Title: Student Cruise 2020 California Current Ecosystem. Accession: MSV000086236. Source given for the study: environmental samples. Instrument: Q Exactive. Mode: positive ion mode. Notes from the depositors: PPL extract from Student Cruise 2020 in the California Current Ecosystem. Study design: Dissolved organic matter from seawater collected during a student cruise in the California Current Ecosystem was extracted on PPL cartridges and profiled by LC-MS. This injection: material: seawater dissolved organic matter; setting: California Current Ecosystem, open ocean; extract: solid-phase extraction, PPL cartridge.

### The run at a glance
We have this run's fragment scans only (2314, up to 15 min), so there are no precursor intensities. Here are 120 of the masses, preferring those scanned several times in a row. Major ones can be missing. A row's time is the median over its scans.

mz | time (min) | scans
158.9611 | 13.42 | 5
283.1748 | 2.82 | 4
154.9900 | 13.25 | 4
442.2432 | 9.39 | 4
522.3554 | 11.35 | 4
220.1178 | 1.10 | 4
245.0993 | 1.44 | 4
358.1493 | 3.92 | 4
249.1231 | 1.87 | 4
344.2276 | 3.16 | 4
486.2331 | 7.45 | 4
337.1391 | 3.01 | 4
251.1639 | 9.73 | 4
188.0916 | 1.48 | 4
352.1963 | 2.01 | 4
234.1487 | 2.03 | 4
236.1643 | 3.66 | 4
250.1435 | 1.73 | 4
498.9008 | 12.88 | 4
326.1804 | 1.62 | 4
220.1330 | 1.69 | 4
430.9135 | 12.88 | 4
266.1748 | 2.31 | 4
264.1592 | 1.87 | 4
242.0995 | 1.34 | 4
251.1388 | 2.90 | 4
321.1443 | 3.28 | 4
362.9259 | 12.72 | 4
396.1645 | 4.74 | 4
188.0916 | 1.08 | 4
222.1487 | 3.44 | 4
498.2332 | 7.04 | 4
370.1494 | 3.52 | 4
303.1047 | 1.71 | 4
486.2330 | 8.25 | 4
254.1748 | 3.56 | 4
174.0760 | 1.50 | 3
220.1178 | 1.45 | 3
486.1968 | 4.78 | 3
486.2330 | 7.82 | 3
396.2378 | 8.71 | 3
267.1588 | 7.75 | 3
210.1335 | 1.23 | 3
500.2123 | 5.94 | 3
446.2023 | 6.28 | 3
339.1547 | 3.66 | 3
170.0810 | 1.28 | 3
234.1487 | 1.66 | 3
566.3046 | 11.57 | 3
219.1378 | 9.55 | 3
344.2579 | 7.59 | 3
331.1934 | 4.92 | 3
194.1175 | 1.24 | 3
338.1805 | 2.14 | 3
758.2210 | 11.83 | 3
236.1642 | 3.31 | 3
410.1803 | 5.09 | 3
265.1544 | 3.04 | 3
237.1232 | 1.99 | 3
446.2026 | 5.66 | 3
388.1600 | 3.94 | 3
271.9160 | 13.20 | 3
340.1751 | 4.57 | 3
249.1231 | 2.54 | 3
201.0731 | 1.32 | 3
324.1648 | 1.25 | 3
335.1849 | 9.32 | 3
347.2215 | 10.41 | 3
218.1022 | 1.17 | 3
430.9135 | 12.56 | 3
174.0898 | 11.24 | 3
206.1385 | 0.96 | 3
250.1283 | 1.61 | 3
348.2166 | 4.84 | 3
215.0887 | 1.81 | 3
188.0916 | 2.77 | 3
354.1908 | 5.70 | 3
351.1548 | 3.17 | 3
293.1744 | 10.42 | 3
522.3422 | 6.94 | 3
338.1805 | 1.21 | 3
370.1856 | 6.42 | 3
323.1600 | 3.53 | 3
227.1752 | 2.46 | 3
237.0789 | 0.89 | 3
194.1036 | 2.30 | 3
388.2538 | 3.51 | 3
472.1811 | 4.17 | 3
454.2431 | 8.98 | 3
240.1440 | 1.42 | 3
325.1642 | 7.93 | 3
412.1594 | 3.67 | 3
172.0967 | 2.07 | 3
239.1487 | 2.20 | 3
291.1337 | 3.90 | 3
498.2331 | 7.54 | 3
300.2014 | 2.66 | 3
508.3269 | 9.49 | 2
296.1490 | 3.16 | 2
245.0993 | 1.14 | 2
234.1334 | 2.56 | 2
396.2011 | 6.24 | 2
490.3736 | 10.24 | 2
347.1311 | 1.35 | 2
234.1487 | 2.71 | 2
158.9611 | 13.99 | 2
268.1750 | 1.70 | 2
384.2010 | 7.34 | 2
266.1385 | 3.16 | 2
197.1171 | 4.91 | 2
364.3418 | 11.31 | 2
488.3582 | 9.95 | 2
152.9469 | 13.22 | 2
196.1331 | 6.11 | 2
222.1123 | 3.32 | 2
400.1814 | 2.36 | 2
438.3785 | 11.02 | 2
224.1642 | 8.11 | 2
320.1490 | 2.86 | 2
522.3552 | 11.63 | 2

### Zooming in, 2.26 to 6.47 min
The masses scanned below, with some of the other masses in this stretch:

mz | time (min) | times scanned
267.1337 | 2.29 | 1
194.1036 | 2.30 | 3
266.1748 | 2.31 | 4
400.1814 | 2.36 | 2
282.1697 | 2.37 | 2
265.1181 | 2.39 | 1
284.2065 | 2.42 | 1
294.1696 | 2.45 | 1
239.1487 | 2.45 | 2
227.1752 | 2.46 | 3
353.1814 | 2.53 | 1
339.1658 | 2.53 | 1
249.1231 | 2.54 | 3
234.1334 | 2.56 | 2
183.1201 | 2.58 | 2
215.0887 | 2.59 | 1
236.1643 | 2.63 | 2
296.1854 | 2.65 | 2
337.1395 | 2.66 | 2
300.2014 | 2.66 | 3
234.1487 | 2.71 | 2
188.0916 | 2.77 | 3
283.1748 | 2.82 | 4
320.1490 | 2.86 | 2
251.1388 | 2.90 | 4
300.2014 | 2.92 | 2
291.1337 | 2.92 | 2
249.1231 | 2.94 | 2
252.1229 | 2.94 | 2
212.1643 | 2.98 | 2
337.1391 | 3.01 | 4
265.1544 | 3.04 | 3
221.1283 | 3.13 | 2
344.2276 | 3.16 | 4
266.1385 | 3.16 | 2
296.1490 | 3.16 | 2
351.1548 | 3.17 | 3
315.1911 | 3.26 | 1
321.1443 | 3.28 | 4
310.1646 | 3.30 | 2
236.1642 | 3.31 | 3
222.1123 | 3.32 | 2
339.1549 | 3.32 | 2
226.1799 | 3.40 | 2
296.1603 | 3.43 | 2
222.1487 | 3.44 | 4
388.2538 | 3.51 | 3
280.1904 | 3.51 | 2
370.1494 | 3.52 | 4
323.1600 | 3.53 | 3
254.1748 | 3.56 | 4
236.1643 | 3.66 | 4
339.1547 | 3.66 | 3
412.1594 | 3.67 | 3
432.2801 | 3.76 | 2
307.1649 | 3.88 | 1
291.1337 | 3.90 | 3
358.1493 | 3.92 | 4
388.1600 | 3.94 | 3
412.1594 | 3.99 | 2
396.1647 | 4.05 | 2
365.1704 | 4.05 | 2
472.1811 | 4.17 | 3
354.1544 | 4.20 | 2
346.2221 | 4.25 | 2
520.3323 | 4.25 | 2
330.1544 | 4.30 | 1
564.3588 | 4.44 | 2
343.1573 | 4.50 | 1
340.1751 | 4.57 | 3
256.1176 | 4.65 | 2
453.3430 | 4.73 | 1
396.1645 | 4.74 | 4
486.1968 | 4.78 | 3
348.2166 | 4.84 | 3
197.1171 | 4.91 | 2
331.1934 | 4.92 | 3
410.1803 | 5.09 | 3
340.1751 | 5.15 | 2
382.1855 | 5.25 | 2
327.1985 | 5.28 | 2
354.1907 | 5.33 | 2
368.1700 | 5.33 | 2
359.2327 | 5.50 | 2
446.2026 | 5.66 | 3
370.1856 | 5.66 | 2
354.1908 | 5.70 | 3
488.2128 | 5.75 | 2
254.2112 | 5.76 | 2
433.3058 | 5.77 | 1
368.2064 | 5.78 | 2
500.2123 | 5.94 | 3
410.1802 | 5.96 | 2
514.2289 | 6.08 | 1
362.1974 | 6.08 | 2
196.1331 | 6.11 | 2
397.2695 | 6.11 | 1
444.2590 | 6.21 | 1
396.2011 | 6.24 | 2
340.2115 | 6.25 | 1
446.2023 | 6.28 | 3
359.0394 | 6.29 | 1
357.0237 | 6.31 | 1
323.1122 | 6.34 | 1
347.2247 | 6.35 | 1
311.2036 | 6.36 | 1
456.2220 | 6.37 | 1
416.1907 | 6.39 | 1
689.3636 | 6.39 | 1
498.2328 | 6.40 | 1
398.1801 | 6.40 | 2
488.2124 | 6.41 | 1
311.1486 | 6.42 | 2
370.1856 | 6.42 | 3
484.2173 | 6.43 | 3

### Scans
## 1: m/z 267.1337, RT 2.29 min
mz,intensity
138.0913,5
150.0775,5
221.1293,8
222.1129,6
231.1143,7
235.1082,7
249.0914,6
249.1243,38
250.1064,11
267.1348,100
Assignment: C13H19N2O4+; most likely C13H18N2O4 as [M+H]+. No structure assigned.
Fragment ions: m/z 267.1348 precursor; m/z 249.1243 C13H17N2O3+; m/z 235.1082 C12H15N2O3+; m/z 222.1129 C12H16NO3+; m/z 221.1293 C12H17N2O2+; m/z 138.0913 C8H12NO+

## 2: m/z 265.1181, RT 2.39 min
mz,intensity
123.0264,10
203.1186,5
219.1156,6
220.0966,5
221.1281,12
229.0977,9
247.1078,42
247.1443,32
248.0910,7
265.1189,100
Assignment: Tentative composition C13H17N2O4+. This scan alone may not settle the call.
Fragment ions: m/z 265.1189 precursor; m/z 247.1078 C13H15N2O3+; m/z 229.0977 C13H13N2O2+; m/z 221.1281 C12H17N2O2+; m/z 220.0966 C12H14NO3+; m/z 203.1186 C12H15N2O+

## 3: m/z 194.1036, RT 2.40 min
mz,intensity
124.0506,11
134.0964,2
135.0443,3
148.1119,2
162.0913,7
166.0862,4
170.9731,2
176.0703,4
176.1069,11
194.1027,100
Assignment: Tentative composition C8H12N5O+.

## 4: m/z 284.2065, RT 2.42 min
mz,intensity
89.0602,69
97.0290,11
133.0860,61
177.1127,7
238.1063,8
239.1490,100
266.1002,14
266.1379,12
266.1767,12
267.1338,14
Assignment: C12H30NO6+; most likely C12H26O6 as [M+NH4]+. No structure assigned.
Candidates for C12H26O6 [M+NH4]+, with the chance of each: 3,6,9,12,15-Pentaoxaheptadecan-1-ol, CCOCCOCCOCCOCCOCCO, p=41%; something else, p=59%
Fragment ions: m/z 239.1490 C10H23O6+; m/z 133.0860 C6H13O3+; m/z 97.0290 C5H5O2+; m/z 89.0602 C4H9O2+

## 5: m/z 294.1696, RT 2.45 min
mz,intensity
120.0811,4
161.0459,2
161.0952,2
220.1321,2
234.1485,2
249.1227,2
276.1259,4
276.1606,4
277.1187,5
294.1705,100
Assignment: Tentative composition C16H24NO4+.
Fragment ions: m/z 294.1705 precursor; m/z 276.1606 C16H22NO3+; m/z 234.1485 C14H20NO2+; m/z 120.0811 C8H10N+

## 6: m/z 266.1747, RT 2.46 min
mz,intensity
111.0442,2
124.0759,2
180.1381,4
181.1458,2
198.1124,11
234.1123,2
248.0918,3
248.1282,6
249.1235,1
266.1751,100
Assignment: C15H24NO3+; most likely C15H23NO3 as [M+H]+. No structure assigned. This scan alone may not settle the call.
Candidates for C15H23NO3 [M+H]+, with the chance of each: Etilefrine pivalate, CCNCC(O)c1cccc(OC(=O)C(C)(C)C)c1, p=19%; COCCCN1CC(C)(C)Oc2ccc(CO)cc21, p=4%; something else, p=77%
Fragment ions: m/z 266.1751 precursor; m/z 198.1124 C10H16NO3+; m/z 180.1381 C11H18NO+; m/z 124.0759 C7H10NO+; m/z 111.0442 C6H7O2+

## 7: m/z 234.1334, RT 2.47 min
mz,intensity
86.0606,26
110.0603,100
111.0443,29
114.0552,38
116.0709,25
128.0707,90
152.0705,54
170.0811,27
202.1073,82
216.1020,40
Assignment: [M+H]+ of C10H19NO5; a weak lead is N-(4-hydroxy-5,6-dimethoxy-2-methyloxan-3-yl)acetamide, COC1OC(C)C(NC(C)=O)C(O)C1OC or something close to it. Likely class: Organooxygen compounds.
Fragment ions: m/z 202.1073 C9H16NO4+; m/z 170.0811 C8H12NO3+; m/z 152.0705 C8H10NO2+; m/z 128.0707 C6H10NO2+; m/z 116.0709 C5H10NO2+; m/z 114.0552 C5H8NO2+; m/z 111.0443 C6H7O2+; m/z 110.0603 C6H8NO+; m/z 86.0606 C4H8NO+

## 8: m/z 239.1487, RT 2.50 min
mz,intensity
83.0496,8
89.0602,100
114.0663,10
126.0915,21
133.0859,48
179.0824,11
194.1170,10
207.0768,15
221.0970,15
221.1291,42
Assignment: Small ions: 133.0859 C6H13O3+, 126.0915 C7H12NO+, 114.0663 C4H8N3O+, 89.0602 C4H9O2+, 83.0496 C5H7O+. Possible markers: 133.0859 (polyethylene glycol unit), 89.0602 (polyethylene glycol unit).

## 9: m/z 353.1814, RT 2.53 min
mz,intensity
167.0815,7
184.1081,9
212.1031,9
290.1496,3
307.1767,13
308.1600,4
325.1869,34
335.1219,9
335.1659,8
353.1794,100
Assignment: Mass differences fit CO to 325.1869, CH3NO to 308.1600, CH2O2 to 307.1767. Ranked ion formulas (unconfirmed): C16H25N4O5+, score 0.69. Top candidate: [M+H]+ of C16H24N4O5. Under C16H25N4O5+: fragment formulas: 325.1869 C15H25N4O4+, 307.1767 C15H23N4O3+, 212.1031 C9H14N3O3+, 184.1081 C8H14N3O2+, 167.0815 C8H11N2O2+.

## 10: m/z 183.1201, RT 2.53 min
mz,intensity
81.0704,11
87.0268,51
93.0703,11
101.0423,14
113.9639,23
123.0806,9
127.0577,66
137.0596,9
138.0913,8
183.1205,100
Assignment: Tentative composition C11H19S+.
Fragment ions: m/z 183.1205 precursor; m/z 127.0577 C7H11S+; m/z 101.0423 C5H9S+; m/z 93.0703 C7H9+; m/z 87.0268 C4H7S+; m/z 81.0704 C6H9+

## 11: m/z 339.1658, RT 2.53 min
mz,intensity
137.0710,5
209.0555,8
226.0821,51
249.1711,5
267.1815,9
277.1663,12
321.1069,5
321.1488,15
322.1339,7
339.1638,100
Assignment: Small ions: 137.0710 C7H9N2O+. Ranked ion formulas (unconfirmed): C15H23N4O5+, score 0.17.

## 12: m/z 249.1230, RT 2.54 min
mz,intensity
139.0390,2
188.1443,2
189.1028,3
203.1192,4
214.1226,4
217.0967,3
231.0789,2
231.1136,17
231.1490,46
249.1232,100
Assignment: Ion formula C13H17N2O3+; adduct and structure open.

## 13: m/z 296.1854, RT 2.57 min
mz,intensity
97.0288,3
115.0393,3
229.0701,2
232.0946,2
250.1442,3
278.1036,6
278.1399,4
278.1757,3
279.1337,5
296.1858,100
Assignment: C16H26NO4+; most likely C16H25NO4 as [M+H]+. No structure assigned.
Fragment ions: m/z 296.1858 precursor; m/z 278.1757 C16H24NO3+; m/z 250.1442 C14H20NO3+; m/z 115.0393 C5H7O3+; m/z 97.0288 C5H5O2+

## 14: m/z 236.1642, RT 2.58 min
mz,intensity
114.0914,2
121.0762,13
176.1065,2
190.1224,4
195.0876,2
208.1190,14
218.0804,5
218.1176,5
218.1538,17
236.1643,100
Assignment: Ion formula C14H22NO2+; adduct and structure open.

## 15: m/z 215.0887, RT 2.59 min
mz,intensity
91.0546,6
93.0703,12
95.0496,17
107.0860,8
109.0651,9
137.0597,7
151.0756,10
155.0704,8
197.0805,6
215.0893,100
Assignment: Tentative composition C8H16NaO5+.
Fragment ions: m/z 215.0893 precursor; m/z 155.0704 C8H11O3+; m/z 137.0597 C8H9O2+; m/z 109.0651 C7H9O+; m/z 107.0860 C8H11+; m/z 95.0496 C6H7O+; m/z 93.0703 C7H9+; m/z 91.0546 C7H7+

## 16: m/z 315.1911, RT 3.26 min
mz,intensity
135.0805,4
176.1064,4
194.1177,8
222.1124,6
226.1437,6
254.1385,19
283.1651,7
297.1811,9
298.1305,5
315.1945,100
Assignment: Mass differences fit H2O to 297.1811, CH4O to 283.1651. Small ions: 135.0805 C9H11O+.

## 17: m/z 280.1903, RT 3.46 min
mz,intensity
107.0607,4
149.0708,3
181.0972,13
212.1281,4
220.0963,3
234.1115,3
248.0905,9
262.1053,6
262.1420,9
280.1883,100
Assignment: Mass differences fit C5H8 to 212.1281.

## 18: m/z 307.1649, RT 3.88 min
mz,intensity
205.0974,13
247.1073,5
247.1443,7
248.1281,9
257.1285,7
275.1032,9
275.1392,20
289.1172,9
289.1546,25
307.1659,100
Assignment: Ion formula C16H23N2O4+; adduct and structure open.
Fragment ions: m/z 307.1659 precursor; m/z 289.1546 C16H21N2O3+; m/z 275.1392 C15H19N2O3+; m/z 257.1285 C15H17N2O2+; m/z 248.1281 C14H18NO3+; m/z 247.1443 C14H19N2O2+; m/z 247.1073 C13H15N2O3+; m/z 205.0974 C11H13N2O2+

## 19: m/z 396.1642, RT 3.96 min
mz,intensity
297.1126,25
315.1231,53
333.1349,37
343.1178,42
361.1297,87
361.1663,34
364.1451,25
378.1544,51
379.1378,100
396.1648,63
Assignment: Ion formula C19H26NO8+; adduct and structure open.
Fragment ions: m/z 396.1648 precursor; m/z 361.1297 C19H21O7+; m/z 343.1178 C19H19O6+; m/z 333.1349 C18H21O6+; m/z 315.1231 C18H19O5+; m/z 297.1126 C18H17O4+

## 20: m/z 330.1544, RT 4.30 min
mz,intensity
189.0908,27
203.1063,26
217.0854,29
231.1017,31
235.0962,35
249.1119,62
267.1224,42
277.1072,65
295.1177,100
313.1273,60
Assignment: C15H24NO7+; most likely C15H20O7 as [M+NH4]+. No structure assigned.
Fragment ions: m/z 295.1177 C15H19O6+; m/z 277.1072 C15H17O5+; m/z 267.1224 C14H19O5+; m/z 249.1119 C14H17O4+; m/z 235.0962 C13H15O4+; m/z 231.1017 C14H15O3+; m/z 203.1063 C13H15O2+; m/z 189.0908 C12H13O2+

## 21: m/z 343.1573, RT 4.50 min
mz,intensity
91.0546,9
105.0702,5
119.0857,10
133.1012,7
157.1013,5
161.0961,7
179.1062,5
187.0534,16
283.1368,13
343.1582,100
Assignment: Mass differences fit C2H4O2 to 283.1368. Small ions: 161.0961 C11H13O+, 157.1013 C12H13+, 133.1012 C10H13+, 119.0857 C9H11+, 105.0702 C8H9+, 91.0546 C7H7+. Possible markers: 91.0546 (benzyl or tropylium).

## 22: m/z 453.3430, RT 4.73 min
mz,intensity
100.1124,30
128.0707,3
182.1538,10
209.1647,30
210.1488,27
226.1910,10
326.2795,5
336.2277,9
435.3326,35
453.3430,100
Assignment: Ion formula C24H45N4O4+; adduct and structure open. Likely class: Lactams.
Fragment ions: m/z 453.3430 precursor; m/z 226.1910 C12H24N3O+; m/z 210.1488 C12H20NO2+; m/z 209.1647 C12H21N2O+; m/z 182.1538 C11H20NO+; m/z 128.0707 C6H10NO2+; m/z 100.1124 C6H14N+

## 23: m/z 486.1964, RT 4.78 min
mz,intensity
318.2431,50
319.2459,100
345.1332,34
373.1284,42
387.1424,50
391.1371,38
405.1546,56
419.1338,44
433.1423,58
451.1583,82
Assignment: Ion formula C22H32NO11+; adduct and structure open.
Fragment ions: m/z 419.1338 C21H23O9+; m/z 405.1546 C21H25O8+; m/z 373.1284 C20H21O7+; m/z 345.1332 C19H21O6+

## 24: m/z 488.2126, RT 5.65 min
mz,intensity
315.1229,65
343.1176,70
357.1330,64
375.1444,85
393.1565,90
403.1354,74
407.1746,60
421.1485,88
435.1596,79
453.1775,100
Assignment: C22H34NO11+; most likely C22H30O11 as [M+NH4]+. No structure assigned.
Fragment ions: m/z 453.1775 C22H29O10+; m/z 393.1565 C20H25O8+; m/z 375.1444 C20H23O7+; m/z 343.1176 C19H19O6+

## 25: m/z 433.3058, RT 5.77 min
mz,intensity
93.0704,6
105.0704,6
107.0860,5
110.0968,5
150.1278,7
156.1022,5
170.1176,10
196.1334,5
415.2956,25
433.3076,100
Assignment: Ion formula C25H41N2O4+; adduct and structure open.
Fragment ions: m/z 433.3076 precursor; m/z 415.2956 C25H39N2O3+; m/z 196.1334 C11H18NO2+; m/z 170.1176 C9H16NO2+; m/z 156.1022 C8H14NO2+; m/z 150.1278 C10H16N+; m/z 110.0968 C7H12N+; m/z 107.0860 C8H11+; m/z 105.0704 C8H9+; m/z 93.0704 C7H9+

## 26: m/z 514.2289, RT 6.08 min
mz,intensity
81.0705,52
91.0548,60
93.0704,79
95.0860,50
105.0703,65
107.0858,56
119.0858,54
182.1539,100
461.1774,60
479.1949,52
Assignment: Ion formula C24H36NO11+; adduct and structure open.
Fragment ions: m/z 182.1539 C11H20NO+; m/z 119.0858 C9H11+; m/z 107.0858 C8H11+; m/z 105.0703 C8H9+; m/z 95.0860 C7H11+; m/z 93.0704 C7H9+; m/z 91.0548 C7H7+; m/z 81.0705 C6H9+

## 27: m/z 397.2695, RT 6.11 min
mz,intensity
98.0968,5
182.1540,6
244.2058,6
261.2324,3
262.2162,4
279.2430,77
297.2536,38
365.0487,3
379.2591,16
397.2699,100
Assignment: C21H37N2O5+; most likely C21H36N2O5 as [M+H]+. No structure assigned.
Fragment ions: m/z 397.2699 precursor; m/z 379.2591 C21H35N2O4+; m/z 297.2536 C17H33N2O2+; m/z 279.2430 C17H31N2O+; m/z 262.2162 C17H28NO+; m/z 261.2324 C17H29N2+; m/z 244.2058 C17H26N+; m/z 182.1540 C11H20NO+; m/z 98.0968 C6H12N+

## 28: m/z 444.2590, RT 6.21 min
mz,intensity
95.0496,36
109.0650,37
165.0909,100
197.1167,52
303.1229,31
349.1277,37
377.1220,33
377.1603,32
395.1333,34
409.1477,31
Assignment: C22H38NO8+; most likely C22H34O8 as [M+NH4]+. No structure assigned. Some main peaks are unassigned, so the spectrum may be mixed.

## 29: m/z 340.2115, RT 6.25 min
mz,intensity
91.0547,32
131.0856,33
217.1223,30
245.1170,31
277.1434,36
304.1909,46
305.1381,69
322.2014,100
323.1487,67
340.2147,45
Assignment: Tentative composition C18H30NO5+.
Fragment ions: m/z 340.2147 precursor; m/z 322.2014 C18H28NO4+; m/z 304.1909 C18H26NO3+; m/z 277.1434 C16H21O4+; m/z 245.1170 C15H17O3+; m/z 131.0856 C10H11+; m/z 91.0547 C7H7+

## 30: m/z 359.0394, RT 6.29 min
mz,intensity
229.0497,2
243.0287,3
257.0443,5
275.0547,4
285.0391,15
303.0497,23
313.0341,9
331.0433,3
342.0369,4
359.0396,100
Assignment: C17H11O9+; most likely C17H10O9 as [M+H]+. No structure assigned.
Fragment ions: m/z 359.0396 precursor; m/z 342.0369 C17H10O8+•; m/z 313.0341 C16H9O7+; m/z 303.0497 C15H11O7+; m/z 285.0391 C15H9O6+; m/z 275.0547 C14H11O6+; m/z 257.0443 C14H9O5+; m/z 243.0287 C13H7O5+; m/z 229.0497 C13H9O4+

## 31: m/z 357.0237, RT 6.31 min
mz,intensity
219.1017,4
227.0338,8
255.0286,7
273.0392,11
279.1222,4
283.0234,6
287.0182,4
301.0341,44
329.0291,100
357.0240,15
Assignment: C17H9O9+; most likely C17H8O9 as [M+H]+. No structure assigned.
Fragment ions: m/z 357.0240 precursor; m/z 329.0291 C16H9O8+; m/z 301.0341 C15H9O7+; m/z 273.0392 C14H9O6+; m/z 227.0338 C13H7O4+

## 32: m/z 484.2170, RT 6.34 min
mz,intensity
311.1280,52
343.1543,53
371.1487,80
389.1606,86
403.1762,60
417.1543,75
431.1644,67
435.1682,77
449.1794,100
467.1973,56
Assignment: C23H34NO10+; most likely C23H30O10 as [M+NH4]+. No structure assigned.
Fragment ions: m/z 417.1543 C22H25O8+; m/z 403.1762 C22H27O7+; m/z 389.1606 C21H25O7+; m/z 371.1487 C21H23O6+; m/z 343.1543 C20H23O5+

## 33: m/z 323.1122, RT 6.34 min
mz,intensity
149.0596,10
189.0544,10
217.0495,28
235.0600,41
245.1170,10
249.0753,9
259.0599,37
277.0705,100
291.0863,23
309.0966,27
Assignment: C16H19O7+; most likely C16H18O7 as [M+H]+. No structure assigned.
Fragment ions: m/z 291.0863 C15H15O6+; m/z 277.0705 C14H13O6+; m/z 259.0599 C14H11O5+; m/z 249.0753 C13H13O5+; m/z 245.1170 C15H17O3+; m/z 235.0600 C12H11O5+; m/z 217.0495 C12H9O4+; m/z 189.0544 C11H9O3+; m/z 149.0596 C9H9O2+

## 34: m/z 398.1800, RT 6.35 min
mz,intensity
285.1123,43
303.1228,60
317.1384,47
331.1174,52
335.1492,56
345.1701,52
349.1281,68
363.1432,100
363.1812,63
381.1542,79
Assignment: Ion formula C19H28NO8+; adduct and structure open.
Fragment ions: m/z 381.1542 C19H25O8+; m/z 349.1281 C18H21O7+; m/z 335.1492 C18H23O6+; m/z 331.1174 C18H19O6+; m/z 317.1384 C18H21O5+; m/z 303.1228 C17H19O5+; m/z 285.1123 C17H17O4+

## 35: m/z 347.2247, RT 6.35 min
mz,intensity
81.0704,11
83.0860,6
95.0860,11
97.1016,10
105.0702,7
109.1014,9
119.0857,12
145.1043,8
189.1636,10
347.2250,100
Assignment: Small ions: 119.0857 C9H11+, 109.1014 C8H13+, 105.0702 C8H9+, 97.1016 C7H13+, 95.0860 C7H11+, 83.0860 C6H11+, 81.0704 C6H9+. Ranked ion formulas (unconfirmed): C18H35O4S+, score 0.46; C21H32ClN2+, score 0.14.

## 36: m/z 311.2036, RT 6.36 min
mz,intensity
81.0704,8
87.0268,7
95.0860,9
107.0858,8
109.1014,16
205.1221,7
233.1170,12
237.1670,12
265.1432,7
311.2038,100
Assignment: Small ions: 109.1014 C8H13+, 107.0858 C8H11+, 95.0860 C7H11+, 81.0704 C6H9+.

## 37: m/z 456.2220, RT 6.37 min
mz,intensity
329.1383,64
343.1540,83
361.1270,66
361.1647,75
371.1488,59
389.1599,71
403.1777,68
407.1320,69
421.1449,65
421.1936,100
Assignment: C22H34NO9+; most likely C22H30O9 as [M+NH4]+. No structure assigned.

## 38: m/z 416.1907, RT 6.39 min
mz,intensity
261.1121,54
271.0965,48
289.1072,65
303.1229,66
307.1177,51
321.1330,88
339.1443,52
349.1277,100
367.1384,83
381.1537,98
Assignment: C19H30NO9+; most likely C19H26O9 as [M+NH4]+. No structure assigned.

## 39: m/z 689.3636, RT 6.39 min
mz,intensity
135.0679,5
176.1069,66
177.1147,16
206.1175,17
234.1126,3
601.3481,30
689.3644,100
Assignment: Ranked ion formulas (unconfirmed): C36H53N2O11+, score 0.29.

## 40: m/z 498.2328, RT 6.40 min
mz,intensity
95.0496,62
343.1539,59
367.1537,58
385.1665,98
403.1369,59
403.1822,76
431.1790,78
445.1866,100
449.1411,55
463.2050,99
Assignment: Ion formula C24H36NO10+; adduct and structure open.
Fragment ions: m/z 445.1866 C24H29O8+; m/z 431.1790 C19H29NO10+•; m/z 385.1665 C22H25O6+; m/z 95.0496 C6H7O+

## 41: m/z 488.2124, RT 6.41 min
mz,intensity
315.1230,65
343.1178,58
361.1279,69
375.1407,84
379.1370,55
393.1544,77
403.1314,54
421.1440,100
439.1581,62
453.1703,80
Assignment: Ion formula C22H34NO11+; adduct and structure open. Another ion of the same compound would help confirm this.

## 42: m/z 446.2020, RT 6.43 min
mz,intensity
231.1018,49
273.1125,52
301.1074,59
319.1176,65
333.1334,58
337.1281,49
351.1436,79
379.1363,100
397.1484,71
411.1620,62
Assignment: C20H32NO10+; most likely C20H28O10 as [M+NH4]+. No structure assigned.
Fragment ions: m/z 351.1436 C18H23O7+; m/z 337.1281 C17H21O7+; m/z 333.1334 C18H21O6+; m/z 319.1176 C17H19O6+; m/z 301.1074 C17H17O5+; m/z 231.1018 C14H15O3+

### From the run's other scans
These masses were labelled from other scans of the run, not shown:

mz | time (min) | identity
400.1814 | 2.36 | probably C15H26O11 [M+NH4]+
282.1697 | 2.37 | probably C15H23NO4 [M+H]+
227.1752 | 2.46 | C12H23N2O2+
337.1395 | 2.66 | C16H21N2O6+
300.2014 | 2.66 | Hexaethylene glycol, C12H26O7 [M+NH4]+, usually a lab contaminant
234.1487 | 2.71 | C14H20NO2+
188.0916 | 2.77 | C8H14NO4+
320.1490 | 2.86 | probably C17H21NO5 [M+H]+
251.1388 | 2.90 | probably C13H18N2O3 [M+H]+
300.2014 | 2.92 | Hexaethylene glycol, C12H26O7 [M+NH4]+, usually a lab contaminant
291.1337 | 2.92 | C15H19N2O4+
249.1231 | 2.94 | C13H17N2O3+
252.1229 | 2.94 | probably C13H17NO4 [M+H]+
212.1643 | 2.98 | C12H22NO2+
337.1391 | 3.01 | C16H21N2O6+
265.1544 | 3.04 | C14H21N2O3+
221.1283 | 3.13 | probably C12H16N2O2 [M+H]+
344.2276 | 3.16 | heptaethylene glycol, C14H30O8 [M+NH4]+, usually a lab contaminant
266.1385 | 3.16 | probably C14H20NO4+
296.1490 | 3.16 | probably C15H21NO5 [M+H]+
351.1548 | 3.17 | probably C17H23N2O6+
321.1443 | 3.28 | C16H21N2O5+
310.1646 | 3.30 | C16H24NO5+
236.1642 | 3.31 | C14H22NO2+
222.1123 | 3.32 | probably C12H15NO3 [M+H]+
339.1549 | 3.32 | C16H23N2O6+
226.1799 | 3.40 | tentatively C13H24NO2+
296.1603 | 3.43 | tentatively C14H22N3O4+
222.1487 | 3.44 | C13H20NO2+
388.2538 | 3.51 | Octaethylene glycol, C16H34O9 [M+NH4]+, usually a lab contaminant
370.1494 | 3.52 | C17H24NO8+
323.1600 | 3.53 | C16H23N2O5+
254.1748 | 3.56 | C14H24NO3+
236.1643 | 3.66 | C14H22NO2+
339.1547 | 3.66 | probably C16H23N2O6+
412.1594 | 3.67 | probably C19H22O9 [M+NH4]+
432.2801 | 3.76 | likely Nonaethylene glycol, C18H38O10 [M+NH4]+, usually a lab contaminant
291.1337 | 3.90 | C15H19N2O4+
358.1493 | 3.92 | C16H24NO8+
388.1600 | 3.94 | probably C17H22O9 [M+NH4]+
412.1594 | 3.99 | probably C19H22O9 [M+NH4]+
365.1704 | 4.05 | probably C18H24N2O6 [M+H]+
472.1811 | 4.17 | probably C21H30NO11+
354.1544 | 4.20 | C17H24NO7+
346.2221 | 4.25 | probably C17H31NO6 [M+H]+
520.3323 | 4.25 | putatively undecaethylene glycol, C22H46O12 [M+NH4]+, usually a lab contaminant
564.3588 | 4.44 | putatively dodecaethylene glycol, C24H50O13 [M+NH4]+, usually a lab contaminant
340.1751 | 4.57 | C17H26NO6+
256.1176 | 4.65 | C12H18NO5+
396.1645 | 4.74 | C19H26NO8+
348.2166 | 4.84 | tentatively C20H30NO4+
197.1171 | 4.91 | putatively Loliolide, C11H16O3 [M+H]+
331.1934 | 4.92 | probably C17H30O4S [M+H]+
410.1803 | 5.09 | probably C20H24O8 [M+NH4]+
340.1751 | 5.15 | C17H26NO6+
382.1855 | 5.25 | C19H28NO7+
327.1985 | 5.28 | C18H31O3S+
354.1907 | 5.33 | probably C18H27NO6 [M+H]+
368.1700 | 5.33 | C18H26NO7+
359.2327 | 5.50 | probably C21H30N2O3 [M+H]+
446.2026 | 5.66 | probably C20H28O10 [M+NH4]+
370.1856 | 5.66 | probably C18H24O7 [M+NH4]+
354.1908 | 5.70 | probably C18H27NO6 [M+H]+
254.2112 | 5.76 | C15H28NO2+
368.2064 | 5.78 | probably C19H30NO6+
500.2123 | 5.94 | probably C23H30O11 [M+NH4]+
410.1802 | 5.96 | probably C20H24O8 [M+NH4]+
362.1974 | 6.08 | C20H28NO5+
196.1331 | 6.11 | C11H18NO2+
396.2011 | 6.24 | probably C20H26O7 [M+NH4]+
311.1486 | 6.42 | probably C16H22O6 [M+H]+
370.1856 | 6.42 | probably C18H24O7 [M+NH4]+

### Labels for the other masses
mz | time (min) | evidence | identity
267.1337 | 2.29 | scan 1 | probably C13H18N2O4 [M+H]+
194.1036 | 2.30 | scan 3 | tentatively C8H12N5O+
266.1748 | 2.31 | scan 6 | probably C15H23NO3 [M+H]+
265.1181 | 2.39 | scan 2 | tentatively C13H17N2O4+
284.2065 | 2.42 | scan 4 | probably C12H26O6 [M+NH4]+
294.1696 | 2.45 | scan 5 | tentatively C16H24NO4+
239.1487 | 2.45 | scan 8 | unknown
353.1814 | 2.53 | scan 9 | unknown
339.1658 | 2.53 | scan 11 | unknown
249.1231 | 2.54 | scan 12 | probably C13H17N2O3+
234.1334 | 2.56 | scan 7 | tentatively N-(4-hydroxy-5,6-dimethoxy-2-methyloxan-3-yl)acetamide or an isomer, C10H19NO5 [M+H]+
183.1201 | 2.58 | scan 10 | tentatively C11H19S+
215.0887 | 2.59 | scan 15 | tentatively C8H16NaO5+
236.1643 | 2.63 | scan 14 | probably C14H22NO2+
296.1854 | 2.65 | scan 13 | probably C16H25NO4 [M+H]+
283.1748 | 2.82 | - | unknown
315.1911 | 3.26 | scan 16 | unknown
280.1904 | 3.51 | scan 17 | unknown
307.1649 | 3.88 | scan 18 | C16H23N2O4+
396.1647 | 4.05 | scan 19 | C19H26NO8+
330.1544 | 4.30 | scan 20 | probably C15H20O7 [M+NH4]+
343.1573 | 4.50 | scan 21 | unknown
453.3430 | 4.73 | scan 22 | C24H45N4O4+
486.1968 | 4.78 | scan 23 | C22H32NO11+
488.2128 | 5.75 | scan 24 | probably C22H30O11 [M+NH4]+
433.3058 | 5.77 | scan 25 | C25H41N2O4+
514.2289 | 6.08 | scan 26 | C24H36NO11+
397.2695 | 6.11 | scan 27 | probably C21H36N2O5 [M+H]+
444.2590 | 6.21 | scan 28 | probably C22H34O8 [M+NH4]+ (the spectrum may be mixed)
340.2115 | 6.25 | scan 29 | tentatively C18H30NO5+
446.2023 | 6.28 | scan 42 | probably C20H28O10 [M+NH4]+
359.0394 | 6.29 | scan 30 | probably C17H10O9 [M+H]+
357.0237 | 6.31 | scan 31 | probably C17H8O9 [M+H]+
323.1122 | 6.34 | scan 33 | probably C16H18O7 [M+H]+
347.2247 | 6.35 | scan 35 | unknown
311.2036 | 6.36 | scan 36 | unknown
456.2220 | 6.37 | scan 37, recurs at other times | probably C22H30O9 [M+NH4]+ (perhaps background, or a peak's tail)
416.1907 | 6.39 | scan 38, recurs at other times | probably C19H26O9 [M+NH4]+ (perhaps background, or a peak's tail)
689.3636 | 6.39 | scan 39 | unknown
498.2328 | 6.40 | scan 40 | C24H36NO10+
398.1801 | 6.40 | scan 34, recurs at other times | C19H28NO8+ (perhaps background, or a peak's tail)
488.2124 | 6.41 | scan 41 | probably C22H34NO11+
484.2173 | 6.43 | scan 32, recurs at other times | probably C23H30O10 [M+NH4]+ (perhaps background, or a peak's tail)